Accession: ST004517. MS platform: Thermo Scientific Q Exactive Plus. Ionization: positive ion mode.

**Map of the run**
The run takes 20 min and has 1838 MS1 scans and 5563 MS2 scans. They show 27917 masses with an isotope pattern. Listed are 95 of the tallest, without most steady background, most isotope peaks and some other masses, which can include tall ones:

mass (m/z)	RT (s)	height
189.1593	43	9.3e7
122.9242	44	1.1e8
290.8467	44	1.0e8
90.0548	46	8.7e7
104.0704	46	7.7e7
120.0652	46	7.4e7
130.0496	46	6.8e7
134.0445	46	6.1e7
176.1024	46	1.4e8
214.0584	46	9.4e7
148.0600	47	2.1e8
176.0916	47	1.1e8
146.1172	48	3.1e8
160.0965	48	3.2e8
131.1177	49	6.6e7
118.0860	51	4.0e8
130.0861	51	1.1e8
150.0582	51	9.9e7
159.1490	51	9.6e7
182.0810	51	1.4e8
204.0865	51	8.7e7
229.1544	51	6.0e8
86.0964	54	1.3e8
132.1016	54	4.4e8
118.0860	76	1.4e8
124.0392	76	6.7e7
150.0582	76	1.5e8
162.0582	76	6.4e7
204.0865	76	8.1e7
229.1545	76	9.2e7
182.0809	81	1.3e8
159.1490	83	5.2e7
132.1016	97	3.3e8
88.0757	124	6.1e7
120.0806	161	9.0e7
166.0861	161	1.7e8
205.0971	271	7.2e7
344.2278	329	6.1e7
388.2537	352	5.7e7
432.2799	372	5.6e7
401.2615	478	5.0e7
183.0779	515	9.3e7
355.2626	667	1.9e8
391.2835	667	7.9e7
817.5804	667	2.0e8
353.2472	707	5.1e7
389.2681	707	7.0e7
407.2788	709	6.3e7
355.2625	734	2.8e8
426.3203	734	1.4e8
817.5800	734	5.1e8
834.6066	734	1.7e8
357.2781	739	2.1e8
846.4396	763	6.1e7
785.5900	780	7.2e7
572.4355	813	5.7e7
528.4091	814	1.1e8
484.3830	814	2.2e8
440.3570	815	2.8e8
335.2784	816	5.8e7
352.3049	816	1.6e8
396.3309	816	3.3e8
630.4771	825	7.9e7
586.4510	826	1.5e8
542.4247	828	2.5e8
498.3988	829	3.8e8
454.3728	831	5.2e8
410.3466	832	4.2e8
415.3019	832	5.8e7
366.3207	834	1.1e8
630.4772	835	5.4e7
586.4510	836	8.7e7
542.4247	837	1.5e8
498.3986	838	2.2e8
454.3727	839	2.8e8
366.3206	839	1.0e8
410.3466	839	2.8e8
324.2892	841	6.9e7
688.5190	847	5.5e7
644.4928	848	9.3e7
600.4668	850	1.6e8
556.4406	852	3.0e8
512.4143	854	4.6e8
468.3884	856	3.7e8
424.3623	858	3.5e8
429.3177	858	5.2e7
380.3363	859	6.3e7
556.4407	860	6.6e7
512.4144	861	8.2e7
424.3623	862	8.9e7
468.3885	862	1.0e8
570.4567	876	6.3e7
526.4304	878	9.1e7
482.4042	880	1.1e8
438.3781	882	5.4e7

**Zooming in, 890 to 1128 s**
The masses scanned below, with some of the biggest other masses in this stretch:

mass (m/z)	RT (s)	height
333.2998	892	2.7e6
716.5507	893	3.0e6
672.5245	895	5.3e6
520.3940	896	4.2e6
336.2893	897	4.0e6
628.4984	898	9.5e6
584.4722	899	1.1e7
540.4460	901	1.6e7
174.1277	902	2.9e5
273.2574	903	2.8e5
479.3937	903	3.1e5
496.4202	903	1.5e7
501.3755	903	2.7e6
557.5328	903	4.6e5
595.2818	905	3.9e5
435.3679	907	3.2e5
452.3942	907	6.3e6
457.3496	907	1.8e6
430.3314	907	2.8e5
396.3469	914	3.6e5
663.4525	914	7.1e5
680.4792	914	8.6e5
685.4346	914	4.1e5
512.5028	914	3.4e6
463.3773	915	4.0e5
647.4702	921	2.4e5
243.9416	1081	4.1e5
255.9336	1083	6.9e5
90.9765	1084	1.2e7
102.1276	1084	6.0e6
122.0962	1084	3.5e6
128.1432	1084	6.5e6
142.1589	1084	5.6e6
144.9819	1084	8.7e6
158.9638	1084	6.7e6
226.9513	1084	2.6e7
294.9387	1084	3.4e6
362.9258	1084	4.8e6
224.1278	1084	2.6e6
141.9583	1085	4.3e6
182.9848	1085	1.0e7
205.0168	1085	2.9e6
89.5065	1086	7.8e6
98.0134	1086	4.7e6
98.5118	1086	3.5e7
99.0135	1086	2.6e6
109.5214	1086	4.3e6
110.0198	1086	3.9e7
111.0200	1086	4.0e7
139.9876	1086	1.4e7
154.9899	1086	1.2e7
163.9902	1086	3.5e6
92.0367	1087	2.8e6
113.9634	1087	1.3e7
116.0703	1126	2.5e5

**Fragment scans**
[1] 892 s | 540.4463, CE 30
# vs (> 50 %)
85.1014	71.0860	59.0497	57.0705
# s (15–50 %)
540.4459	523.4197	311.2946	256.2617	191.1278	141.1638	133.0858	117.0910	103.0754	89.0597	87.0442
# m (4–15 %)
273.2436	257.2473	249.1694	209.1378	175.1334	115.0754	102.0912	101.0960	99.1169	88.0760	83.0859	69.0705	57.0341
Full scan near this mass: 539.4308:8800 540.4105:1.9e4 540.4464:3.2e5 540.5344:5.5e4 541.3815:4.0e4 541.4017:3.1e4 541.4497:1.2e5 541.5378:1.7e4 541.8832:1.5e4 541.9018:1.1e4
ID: C28H62NO8+; most likely C28H58O8 as [M+NH4]+. No structure assigned. Estimated probability 0.94. Likely class: Organooxygen compounds.
Candidates for C28H58O8 [M+NH4]+, with the chance of each:
  CCCCCCCCCCOCC(C)OCC(C)OCC(C)OCC(C)OCCOCCOCCO (in silico): 0.22
  none of these: 0.78
Annotated peaks:
  540.4459 C28H62NO8+ (precursor)
  523.4197 C28H59O8+ (NH3 lost)
  257.2473 C16H33O2+
  249.1694 C12H25O5+
  209.1378 C9H21O5+
  191.1278 C9H19O4+
  175.1334 C9H19O3+
  141.1638 C10H21+
  117.0910 C6H13O2+
  115.0754 C6H11O2+
  103.0754 C5H11O2+
  101.0960 C6H13O+
  99.1169 C7H15+
  87.0442 C4H7O2+
  85.1014 C6H13+
  83.0859 C6H11+
  71.0860 C5H11+
  69.0705 C5H9+
  59.0497 C3H7O+
  57.0705 C4H9+
  57.0341 C3H5O+

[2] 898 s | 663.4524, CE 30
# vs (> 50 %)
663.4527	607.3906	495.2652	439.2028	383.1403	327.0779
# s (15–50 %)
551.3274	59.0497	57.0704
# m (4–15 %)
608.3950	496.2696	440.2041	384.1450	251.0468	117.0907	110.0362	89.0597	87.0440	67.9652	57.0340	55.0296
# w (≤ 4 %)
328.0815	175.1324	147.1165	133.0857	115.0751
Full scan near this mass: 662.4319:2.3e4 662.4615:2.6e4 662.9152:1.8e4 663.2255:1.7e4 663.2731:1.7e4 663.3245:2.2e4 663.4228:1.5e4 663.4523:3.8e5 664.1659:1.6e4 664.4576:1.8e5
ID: Tentative: Tris(2,4-di-tert-butylphenyl)phosphate (C42H63O4P, [M+H]+), CC(C)(C)c1ccc(OP(=O)(Oc2ccc(C(C)(C)C)cc2C(C)(C)C)Oc2ccc(C(C)(C)C)cc2C(C)(C)C)c(C(C)(C)C)c1, or a close isomer.
Annotated peaks:
  663.4527 C42H64O4P+ (precursor)
  607.3906 C38H56O4P+ (C4H8 lost)
  551.3274 C34H48O4P+ (C8H16 lost)
  495.2652 C30H40O4P+ (C12H24 lost)
  439.2028 C26H32O4P+
  383.1403 C22H24O4P+
  327.0779 C18H16O4P+

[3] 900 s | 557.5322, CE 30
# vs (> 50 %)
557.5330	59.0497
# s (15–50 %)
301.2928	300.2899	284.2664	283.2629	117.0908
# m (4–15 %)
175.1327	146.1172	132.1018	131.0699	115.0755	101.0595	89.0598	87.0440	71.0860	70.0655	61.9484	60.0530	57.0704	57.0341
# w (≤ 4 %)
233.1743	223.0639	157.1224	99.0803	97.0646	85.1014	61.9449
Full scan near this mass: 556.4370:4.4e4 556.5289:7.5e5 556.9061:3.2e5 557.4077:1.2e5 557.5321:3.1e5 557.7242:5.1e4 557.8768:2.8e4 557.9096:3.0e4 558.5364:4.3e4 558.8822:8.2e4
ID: Ion formula probably C34H70NO4+. What was isolated is the M+1 isotope of that ion. Estimated probability 0.76. The spectrum may be mixed.

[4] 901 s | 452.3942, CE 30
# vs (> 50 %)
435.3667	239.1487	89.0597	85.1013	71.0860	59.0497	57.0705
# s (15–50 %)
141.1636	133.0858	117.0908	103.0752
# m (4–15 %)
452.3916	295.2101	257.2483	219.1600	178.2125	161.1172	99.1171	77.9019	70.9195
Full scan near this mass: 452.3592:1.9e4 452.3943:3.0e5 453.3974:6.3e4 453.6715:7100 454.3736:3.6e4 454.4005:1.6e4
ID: [M+NH4]+ of C24H50O6; a weak lead is CCCCCCCCCCCCCCOCCOCCOCCOCCOCCO or something close to it. Estimated probability 0.51. Likely class: Organooxygen compounds.
Candidates for C24H50O6 [M+NH4]+, with the chance of each:
  CCCCCCCCCCCCCCOCCOCCOCCOCCOCCO: 0.35
  none of these: 0.65
Annotated peaks:
  452.3916 C24H54NO6+ (precursor)
  435.3667 C24H51O6+ (NH3 lost)
  295.2101 C14H31O6+ (C10H23N lost)
  239.1487 C10H23O6+
  161.1172 C8H17O3+
  141.1636 C10H21+
  117.0908 C6H13O2+
  103.0752 C5H11O2+
  99.1171 C7H15+
  85.1013 C6H13+
  71.0860 C5H11+
  59.0497 C3H7O+
  57.0705 C4H9+

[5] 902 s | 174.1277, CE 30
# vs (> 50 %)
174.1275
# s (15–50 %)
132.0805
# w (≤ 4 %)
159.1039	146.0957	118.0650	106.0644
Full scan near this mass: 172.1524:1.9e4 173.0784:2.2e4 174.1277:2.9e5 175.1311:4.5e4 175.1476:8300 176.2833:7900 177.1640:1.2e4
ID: Tentatively 2,2,4-Trimethyl-1,2-dihydroquinoline, CC1=CC(C)(C)Nc2ccccc21 (C12H15N, [M+H]+). Estimated probability 0.57.
Candidates for C12H15N [M+H]+, with the chance of each:
  2,2,4-Trimethyl-1,2-dihydroquinoline, CC1=CC(C)(C)Nc2ccccc21: 0.57
  none of these: 0.43
Annotated peaks:
  174.1275 C12H16N+ (precursor)
  159.1039 C11H13N+•
  146.0957 C10H12N+ (C2H4 lost)
  132.0805 C9H10N+ (C3H6 lost)
  118.0650 C8H8N+ (C4H8 lost)
  106.0644 C7H8N+ (C5H8 lost)

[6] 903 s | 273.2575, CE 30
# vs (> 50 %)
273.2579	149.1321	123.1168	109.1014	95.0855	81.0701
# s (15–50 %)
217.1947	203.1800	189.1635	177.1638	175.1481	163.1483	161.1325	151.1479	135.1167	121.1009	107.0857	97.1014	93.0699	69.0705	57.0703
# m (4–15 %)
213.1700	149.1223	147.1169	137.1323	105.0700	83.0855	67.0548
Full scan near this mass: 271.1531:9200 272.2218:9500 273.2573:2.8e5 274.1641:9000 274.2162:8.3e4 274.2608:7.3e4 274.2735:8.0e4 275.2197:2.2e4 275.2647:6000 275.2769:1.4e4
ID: Composition C20H33+; not identified further. Estimated probability 1.00.
Annotated peaks:
  273.2579 C20H33+ (precursor)
  217.1947 C16H25+ (C4H8 lost)
  203.1800 C15H23+ (C5H10 lost)
  189.1635 C14H21+ (C6H12 lost)
  177.1638 C13H21+ (C7H12 lost)
  175.1481 C13H19+ (C7H14 lost)
  163.1483 C12H19+ (C8H14 lost)
  161.1325 C12H17+ (C8H16 lost)
  151.1479 C11H19+ (C9H14 lost)
  149.1321 C11H17+ (C9H16 lost)
  147.1169 C11H15+ (C9H18 lost)
  137.1323 C10H17+ (C10H16 lost)
  135.1167 C10H15+ (C10H18 lost)
  123.1168 C9H15+ (C11H18 lost)
  121.1009 C9H13+ (C11H20 lost)
  109.1014 C8H13+ (C12H20 lost)
  107.0857 C8H11+ (C12H22 lost)
  105.0700 C8H9+ (C12H24 lost)
  97.1014 C7H13+ (C13H20 lost)
  95.0855 C7H11+ (C13H22 lost)
  93.0699 C7H9+ (C13H24 lost)
  83.0855 C6H11+ (C14H22 lost)
  81.0701 C6H9+ (C14H24 lost)
  69.0705 C5H9+
  67.0548 C5H7+
  57.0703 C4H9+

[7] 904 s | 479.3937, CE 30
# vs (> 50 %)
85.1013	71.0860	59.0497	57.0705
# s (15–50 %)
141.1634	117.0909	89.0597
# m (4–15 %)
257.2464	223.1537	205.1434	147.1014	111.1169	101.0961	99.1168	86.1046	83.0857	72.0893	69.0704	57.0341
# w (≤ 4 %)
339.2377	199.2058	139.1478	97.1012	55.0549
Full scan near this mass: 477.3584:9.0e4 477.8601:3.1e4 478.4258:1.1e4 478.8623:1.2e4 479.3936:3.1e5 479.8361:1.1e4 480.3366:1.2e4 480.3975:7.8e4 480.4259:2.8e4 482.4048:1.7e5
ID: C26H55O7+; most likely C26H54O7 as [M+H]+. No structure assigned. Estimated probability 0.96. Likely class: Organooxygen compounds.
Candidates for C26H54O7 [M+H]+, with the chance of each:
  CCCCCCCCCCOCC(C)OCC(C)OCC(C)OCC(C)OCCOCCO (in silico): 0.15
  none of these: 0.85
Annotated peaks:
  257.2464 C16H33O2+
  223.1537 C10H23O5+
  205.1434 C10H21O4+
  147.1014 C7H15O3+
  141.1634 C10H21+
  117.0909 C6H13O2+
  111.1169 C8H15+
  101.0961 C6H13O+
  99.1168 C7H15+
  85.1013 C6H13+
  83.0857 C6H11+
  71.0860 C5H11+
  69.0704 C5H9+
  59.0497 C3H7O+
  57.0705 C4H9+
  57.0341 C3H5O+

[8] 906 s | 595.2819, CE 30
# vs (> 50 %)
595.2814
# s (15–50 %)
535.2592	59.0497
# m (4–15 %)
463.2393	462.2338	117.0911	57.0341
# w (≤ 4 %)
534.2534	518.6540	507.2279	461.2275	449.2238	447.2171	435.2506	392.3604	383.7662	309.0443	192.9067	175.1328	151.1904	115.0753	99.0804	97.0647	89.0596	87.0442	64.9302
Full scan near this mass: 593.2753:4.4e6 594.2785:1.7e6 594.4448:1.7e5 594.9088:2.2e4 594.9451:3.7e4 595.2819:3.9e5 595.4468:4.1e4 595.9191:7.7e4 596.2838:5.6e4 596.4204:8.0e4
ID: Neutral losses: C2H4O2 to 535.2592, C5H8O4 to 463.2393. Small ions: 117.0911 C6H13O2+, 115.0753 C6H11O2+, 99.0804 C6H11O+, 97.0647 C6H9O+, 89.0596 C4H9O2+, 87.0442 C4H7O2+, 59.0497 C3H7O+, 57.0341 C3H5O+.

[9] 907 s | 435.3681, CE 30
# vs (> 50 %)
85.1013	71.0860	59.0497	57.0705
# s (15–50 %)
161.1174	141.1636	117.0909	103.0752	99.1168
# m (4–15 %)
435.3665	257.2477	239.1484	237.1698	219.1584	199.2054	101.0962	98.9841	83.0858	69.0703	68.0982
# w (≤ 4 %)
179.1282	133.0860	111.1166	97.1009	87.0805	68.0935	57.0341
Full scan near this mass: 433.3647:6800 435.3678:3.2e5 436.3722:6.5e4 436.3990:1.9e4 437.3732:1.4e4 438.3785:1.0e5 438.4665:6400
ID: Comes out with scan 4, and the two masses fit one molecule, C24H50O6, as [M+NH4]+ there and [M+H]+ here. That would make the ion C24H51O6+.
Annotated peaks:
  435.3665 C24H51O6+ (precursor)
  257.2477 C16H33O2+ (C8H18O4 lost)
  239.1484 C10H23O6+ (C14H28 lost)
  237.1698 C11H25O5+ (C13H26O lost)
  219.1584 C11H23O4+
  199.2054 C13H27O+
  161.1174 C8H17O3+
  141.1636 C10H21+
  117.0909 C6H13O2+
  103.0752 C5H11O2+
  101.0962 C6H13O+
  99.1168 C7H15+
  85.1013 C6H13+
  83.0858 C6H11+
  71.0860 C5H11+
  69.0703 C5H9+
  59.0497 C3H7O+
  57.0705 C4H9+

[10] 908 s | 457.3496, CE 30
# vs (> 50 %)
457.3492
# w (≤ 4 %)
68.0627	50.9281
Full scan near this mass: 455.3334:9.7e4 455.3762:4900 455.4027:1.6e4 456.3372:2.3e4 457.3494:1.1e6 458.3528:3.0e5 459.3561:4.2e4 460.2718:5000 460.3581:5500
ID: Comes out with scan 4, and the two masses fit one molecule, C24H50O6, as [M+NH4]+ there and [M+Na]+ here. That would make the ion C24H50NaO6+.

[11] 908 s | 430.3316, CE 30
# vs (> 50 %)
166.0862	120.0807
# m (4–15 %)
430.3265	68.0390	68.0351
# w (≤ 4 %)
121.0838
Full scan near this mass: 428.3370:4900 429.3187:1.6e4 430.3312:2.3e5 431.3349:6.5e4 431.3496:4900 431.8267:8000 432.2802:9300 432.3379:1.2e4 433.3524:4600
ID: C27H44NO3+; most likely C27H43NO3 as [M+H]+. No structure assigned. Estimated probability 0.98. Likely class: Carboxylic acids and derivatives.
Annotated peaks:
  430.3265 C27H44NO3+ (precursor)
  166.0862 C9H12NO2+
  120.0807 C8H10N+

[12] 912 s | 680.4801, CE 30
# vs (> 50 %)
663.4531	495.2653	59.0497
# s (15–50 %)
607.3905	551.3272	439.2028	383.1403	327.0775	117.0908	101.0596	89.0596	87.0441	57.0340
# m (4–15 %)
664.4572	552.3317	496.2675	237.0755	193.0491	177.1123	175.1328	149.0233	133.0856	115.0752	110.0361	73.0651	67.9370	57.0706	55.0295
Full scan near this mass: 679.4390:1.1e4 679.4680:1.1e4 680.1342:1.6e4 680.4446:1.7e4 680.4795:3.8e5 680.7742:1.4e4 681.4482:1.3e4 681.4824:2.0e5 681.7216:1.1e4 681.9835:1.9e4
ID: This mass peaks at the same time as that of scan 2, and the two masses fit one molecule, C42H63O4P, as [M+H]+ there and [M+NH4]+ here. The ion is then C42H67NO4P+.
Annotated peaks:
  663.4531 C42H64O4P+ (NH3 lost)
  607.3905 C38H56O4P+ (C4H11N lost)
  551.3272 C34H48O4P+ (C8H19N lost)
  495.2653 C30H40O4P+ (C12H27N lost)
  439.2028 C26H32O4P+
  383.1403 C22H24O4P+
  327.0775 C18H16O4P+
  73.0651 C4H9O+
  59.0497 C3H7O+
  57.0706 C4H9+
  57.0340 C3H5O+

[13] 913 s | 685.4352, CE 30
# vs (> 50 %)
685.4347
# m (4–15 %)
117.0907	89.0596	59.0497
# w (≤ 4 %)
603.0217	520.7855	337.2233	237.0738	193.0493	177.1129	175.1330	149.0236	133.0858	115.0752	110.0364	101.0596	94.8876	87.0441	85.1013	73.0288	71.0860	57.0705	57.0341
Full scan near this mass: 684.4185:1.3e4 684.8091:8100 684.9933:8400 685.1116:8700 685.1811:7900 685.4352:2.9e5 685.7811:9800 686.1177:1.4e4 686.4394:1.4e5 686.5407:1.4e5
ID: This mass peaks at the same time as that of scan 2, and together they fit one molecule, C42H63O4P, as [M+H]+ there and [M+Na]+ here. Tentatively Tris(2,4-di-tert-butylphenyl)phosphate, CC(C)(C)c1ccc(OP(=O)(Oc2ccc(C(C)(C)C)cc2C(C)(C)C)Oc2ccc(C(C)(C)C)cc2C(C)(C)C)c(C(C)(C)C)c1 (C42H63O4P, [M+Na]+). This ion alone may not settle the call. Estimated probability 0.63.
Annotated peaks:
  685.4347 C42H63NaO4P+ (precursor)
  85.1013 C6H13+
  71.0860 C5H11+
  59.0497 C3H7O+
  57.0705 C4H9+
  57.0341 C3H5O+

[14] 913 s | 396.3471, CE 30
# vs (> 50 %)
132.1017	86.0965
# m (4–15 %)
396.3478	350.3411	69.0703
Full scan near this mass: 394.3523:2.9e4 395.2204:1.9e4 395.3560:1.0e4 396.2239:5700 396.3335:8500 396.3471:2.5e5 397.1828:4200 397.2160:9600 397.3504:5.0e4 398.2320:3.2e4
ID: C24H46NO3+; most likely C24H45NO3 as [M+H]+. No structure assigned. Estimated probability 0.97. Likely class: Carboxylic acids and derivatives.
Annotated peaks:
  396.3478 C24H46NO3+ (precursor)
  350.3411 C23H44NO+ (CH2O2 lost)
  132.1017 C6H14NO2+
  86.0965 C5H12N+
  69.0703 C5H9+

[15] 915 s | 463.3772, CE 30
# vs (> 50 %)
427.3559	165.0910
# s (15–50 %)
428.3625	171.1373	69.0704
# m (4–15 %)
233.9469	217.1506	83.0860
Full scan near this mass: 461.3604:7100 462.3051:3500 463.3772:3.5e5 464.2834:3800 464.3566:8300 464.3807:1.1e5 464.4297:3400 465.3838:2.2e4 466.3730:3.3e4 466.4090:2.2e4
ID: C29H51O4+; most likely C29H50O4 as [M+H]+. No structure assigned. Estimated probability 0.95.
Candidates for C29H50O4 [M+H]+, with the chance of each:
  Cc1c(C)c2c(c(C)c1O)CCC(C)(CCCC(C)CCCC(C)(O)CCCC(C)(C)O)O2: 0.45
  Cc1c(C)c2c(c(C)c1O)CCC(C)(CCCC(C)CC(O)CC(C)CCCC(C)(C)O)O2: 0.07
  CC1=C(C)C(=O)C(CCC(C)(O)CCCC(C)CCCC(C)CCCC(C)CO)=C(C)C1=O: 0.04
  none of these: 0.44
Annotated peaks:
  427.3559 C29H47O2+ (2 H2O lost)
  171.1373 C10H19O2+
  165.0910 C10H13O2+
  83.0860 C6H11+
  69.0704 C5H9+

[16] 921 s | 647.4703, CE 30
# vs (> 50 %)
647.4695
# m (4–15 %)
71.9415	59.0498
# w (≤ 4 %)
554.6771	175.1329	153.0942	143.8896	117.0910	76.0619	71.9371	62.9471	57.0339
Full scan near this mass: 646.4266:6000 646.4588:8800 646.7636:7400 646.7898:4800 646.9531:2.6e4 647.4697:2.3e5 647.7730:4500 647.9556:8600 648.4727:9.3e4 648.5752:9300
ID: [M+Na]+ of C33H68O10; a weak lead is CCCCCCCCCCCCCCCOCCOCCOCCOCCOCCOCCOCCOCCOCCO or something close to it. This ion alone may not settle the call. Estimated probability 0.52.
Annotated peaks:
  647.4695 C33H68NaO10+ (precursor)
  175.1329 C9H19O3+
  117.0910 C6H13O2+
  59.0498 C3H7O+
  57.0339 C3H5O+

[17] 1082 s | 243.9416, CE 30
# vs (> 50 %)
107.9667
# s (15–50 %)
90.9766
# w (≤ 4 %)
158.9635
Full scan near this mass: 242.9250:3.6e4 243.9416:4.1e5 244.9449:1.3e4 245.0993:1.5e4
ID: Reads as inorganic or metal-containing ion. Estimated probability 0.80.

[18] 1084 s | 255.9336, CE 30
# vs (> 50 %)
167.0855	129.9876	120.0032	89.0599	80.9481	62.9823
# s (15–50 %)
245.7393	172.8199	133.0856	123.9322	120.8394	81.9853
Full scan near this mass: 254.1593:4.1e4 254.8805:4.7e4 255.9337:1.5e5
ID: Reads as inorganic or metal-containing ion. Estimated probability 0.65.

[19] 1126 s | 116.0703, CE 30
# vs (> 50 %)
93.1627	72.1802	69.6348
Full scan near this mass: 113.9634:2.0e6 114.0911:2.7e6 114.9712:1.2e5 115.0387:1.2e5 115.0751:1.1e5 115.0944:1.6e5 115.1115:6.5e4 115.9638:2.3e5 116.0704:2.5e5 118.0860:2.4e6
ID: Ion formula probably C5H10NO2+. A better scan would help confirm this. Much of the strong signal is not assigned to this ion. The spectrum may be mixed.

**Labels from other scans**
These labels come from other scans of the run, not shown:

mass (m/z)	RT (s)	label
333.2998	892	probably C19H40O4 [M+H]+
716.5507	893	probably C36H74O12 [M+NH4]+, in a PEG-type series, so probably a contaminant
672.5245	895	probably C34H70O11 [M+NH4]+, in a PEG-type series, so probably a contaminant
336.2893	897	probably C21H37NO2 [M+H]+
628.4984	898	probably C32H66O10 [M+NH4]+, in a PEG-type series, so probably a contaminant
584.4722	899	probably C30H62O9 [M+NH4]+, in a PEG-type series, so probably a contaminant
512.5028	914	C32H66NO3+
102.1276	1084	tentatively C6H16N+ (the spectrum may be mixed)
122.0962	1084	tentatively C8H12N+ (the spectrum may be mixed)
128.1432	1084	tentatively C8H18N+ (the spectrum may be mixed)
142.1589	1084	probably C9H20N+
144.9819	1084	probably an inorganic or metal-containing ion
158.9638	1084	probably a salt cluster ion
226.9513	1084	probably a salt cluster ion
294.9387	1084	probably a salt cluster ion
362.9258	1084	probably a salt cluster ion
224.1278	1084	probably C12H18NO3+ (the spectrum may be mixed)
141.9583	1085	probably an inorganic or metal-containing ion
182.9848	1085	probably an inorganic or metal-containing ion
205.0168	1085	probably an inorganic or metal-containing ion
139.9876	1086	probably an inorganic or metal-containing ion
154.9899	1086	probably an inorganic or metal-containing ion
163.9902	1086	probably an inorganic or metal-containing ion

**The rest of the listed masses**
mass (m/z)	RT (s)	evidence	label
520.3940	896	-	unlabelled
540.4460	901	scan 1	probably C28H58O8 [M+NH4]+, in a PEG-type series, so probably a contaminant
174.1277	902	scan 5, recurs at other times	tentatively 2,2,4-Trimethyl-1,2-dihydroquinoline, C12H15N [M+H]+, usually a lab contaminant (perhaps background, or a peak's tail)
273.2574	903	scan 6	C20H33+
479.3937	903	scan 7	probably C26H54O7 [M+H]+
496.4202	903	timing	probably [M+NH4]+ of the molecule that gives 479.3937 (C26H54O7)
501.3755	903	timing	probably [M+Na]+ of the molecule that gives 479.3937 (C26H54O7)
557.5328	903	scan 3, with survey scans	probably an isotope peak of 556.5294
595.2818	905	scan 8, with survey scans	probably an isotope peak of 593.2753
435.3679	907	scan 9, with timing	probably [M+H]+ of the molecule that gives 452.3942 (tentatively CCCCCCCCCCCCCCOCCOCCOCCOCCOCCO or an isomer), usually a lab contaminant
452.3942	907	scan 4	tentatively CCCCCCCCCCCCCCOCCOCCOCCOCCOCCO or an isomer, C24H50O6 [M+NH4]+, usually a lab contaminant
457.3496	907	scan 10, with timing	probably [M+Na]+ of the molecule that gives 452.3942 (tentatively CCCCCCCCCCCCCCOCCOCCOCCOCCOCCO or an isomer), usually a lab contaminant
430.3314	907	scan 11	probably C27H43NO3 [M+H]+
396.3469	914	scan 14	probably C24H45NO3 [M+H]+
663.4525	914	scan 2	tentatively Tris(2,4-di-tert-butylphenyl)phosphate or an isomer, C42H63O4P [M+H]+, usually a lab contaminant
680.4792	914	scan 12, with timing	probably [M+NH4]+ of the molecule that gives 663.4525 (tentatively Tris(2,4-di-tert-butylphenyl)phosphate or an isomer), usually a lab contaminant
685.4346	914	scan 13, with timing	probably [M+Na]+ of the molecule that gives 663.4525 (tentatively Tris(2,4-di-tert-butylphenyl)phosphate or an isomer), usually a lab contaminant
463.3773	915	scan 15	probably C29H50O4 [M+H]+
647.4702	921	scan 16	tentatively CCCCCCCCCCCCCCCOCCOCCOCCOCCOCCOCCOCCOCCOCCO or an isomer, C33H68O10 [M+Na]+, usually a lab contaminant
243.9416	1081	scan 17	probably an inorganic or metal-containing ion
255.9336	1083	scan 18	probably an inorganic or metal-containing ion
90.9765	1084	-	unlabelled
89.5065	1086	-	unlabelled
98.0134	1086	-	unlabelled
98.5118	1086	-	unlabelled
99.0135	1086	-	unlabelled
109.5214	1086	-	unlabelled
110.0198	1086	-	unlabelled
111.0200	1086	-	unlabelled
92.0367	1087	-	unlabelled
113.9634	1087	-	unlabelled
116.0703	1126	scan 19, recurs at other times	tentatively C5H10NO2+ (the spectrum may be mixed) (perhaps background, or a peak's tail)

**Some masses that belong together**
- At 903 s, 3 masses probably come from one molecule, C26H54O7: 479.3937 [M+H]+, 501.3755 [M+Na]+ and 496.4202 [M+NH4]+.
- At 907 s, 3 masses probably come from one molecule, tentatively CCCCCCCCCCCCCCOCCOCCOCCOCCOCCO or an isomer (C24H50O6), usually a lab contaminant: 452.3942 [M+NH4]+, 435.3679 [M+H]+ and 457.3496 [M+Na]+.
- At 914 s, 3 masses probably come from one molecule, tentatively Tris(2,4-di-tert-butylphenyl)phosphate or an isomer (C42H63O4P), usually a lab contaminant: 663.4525 [M+H]+, 685.4346 [M+Na]+ and 680.4792 [M+NH4]+.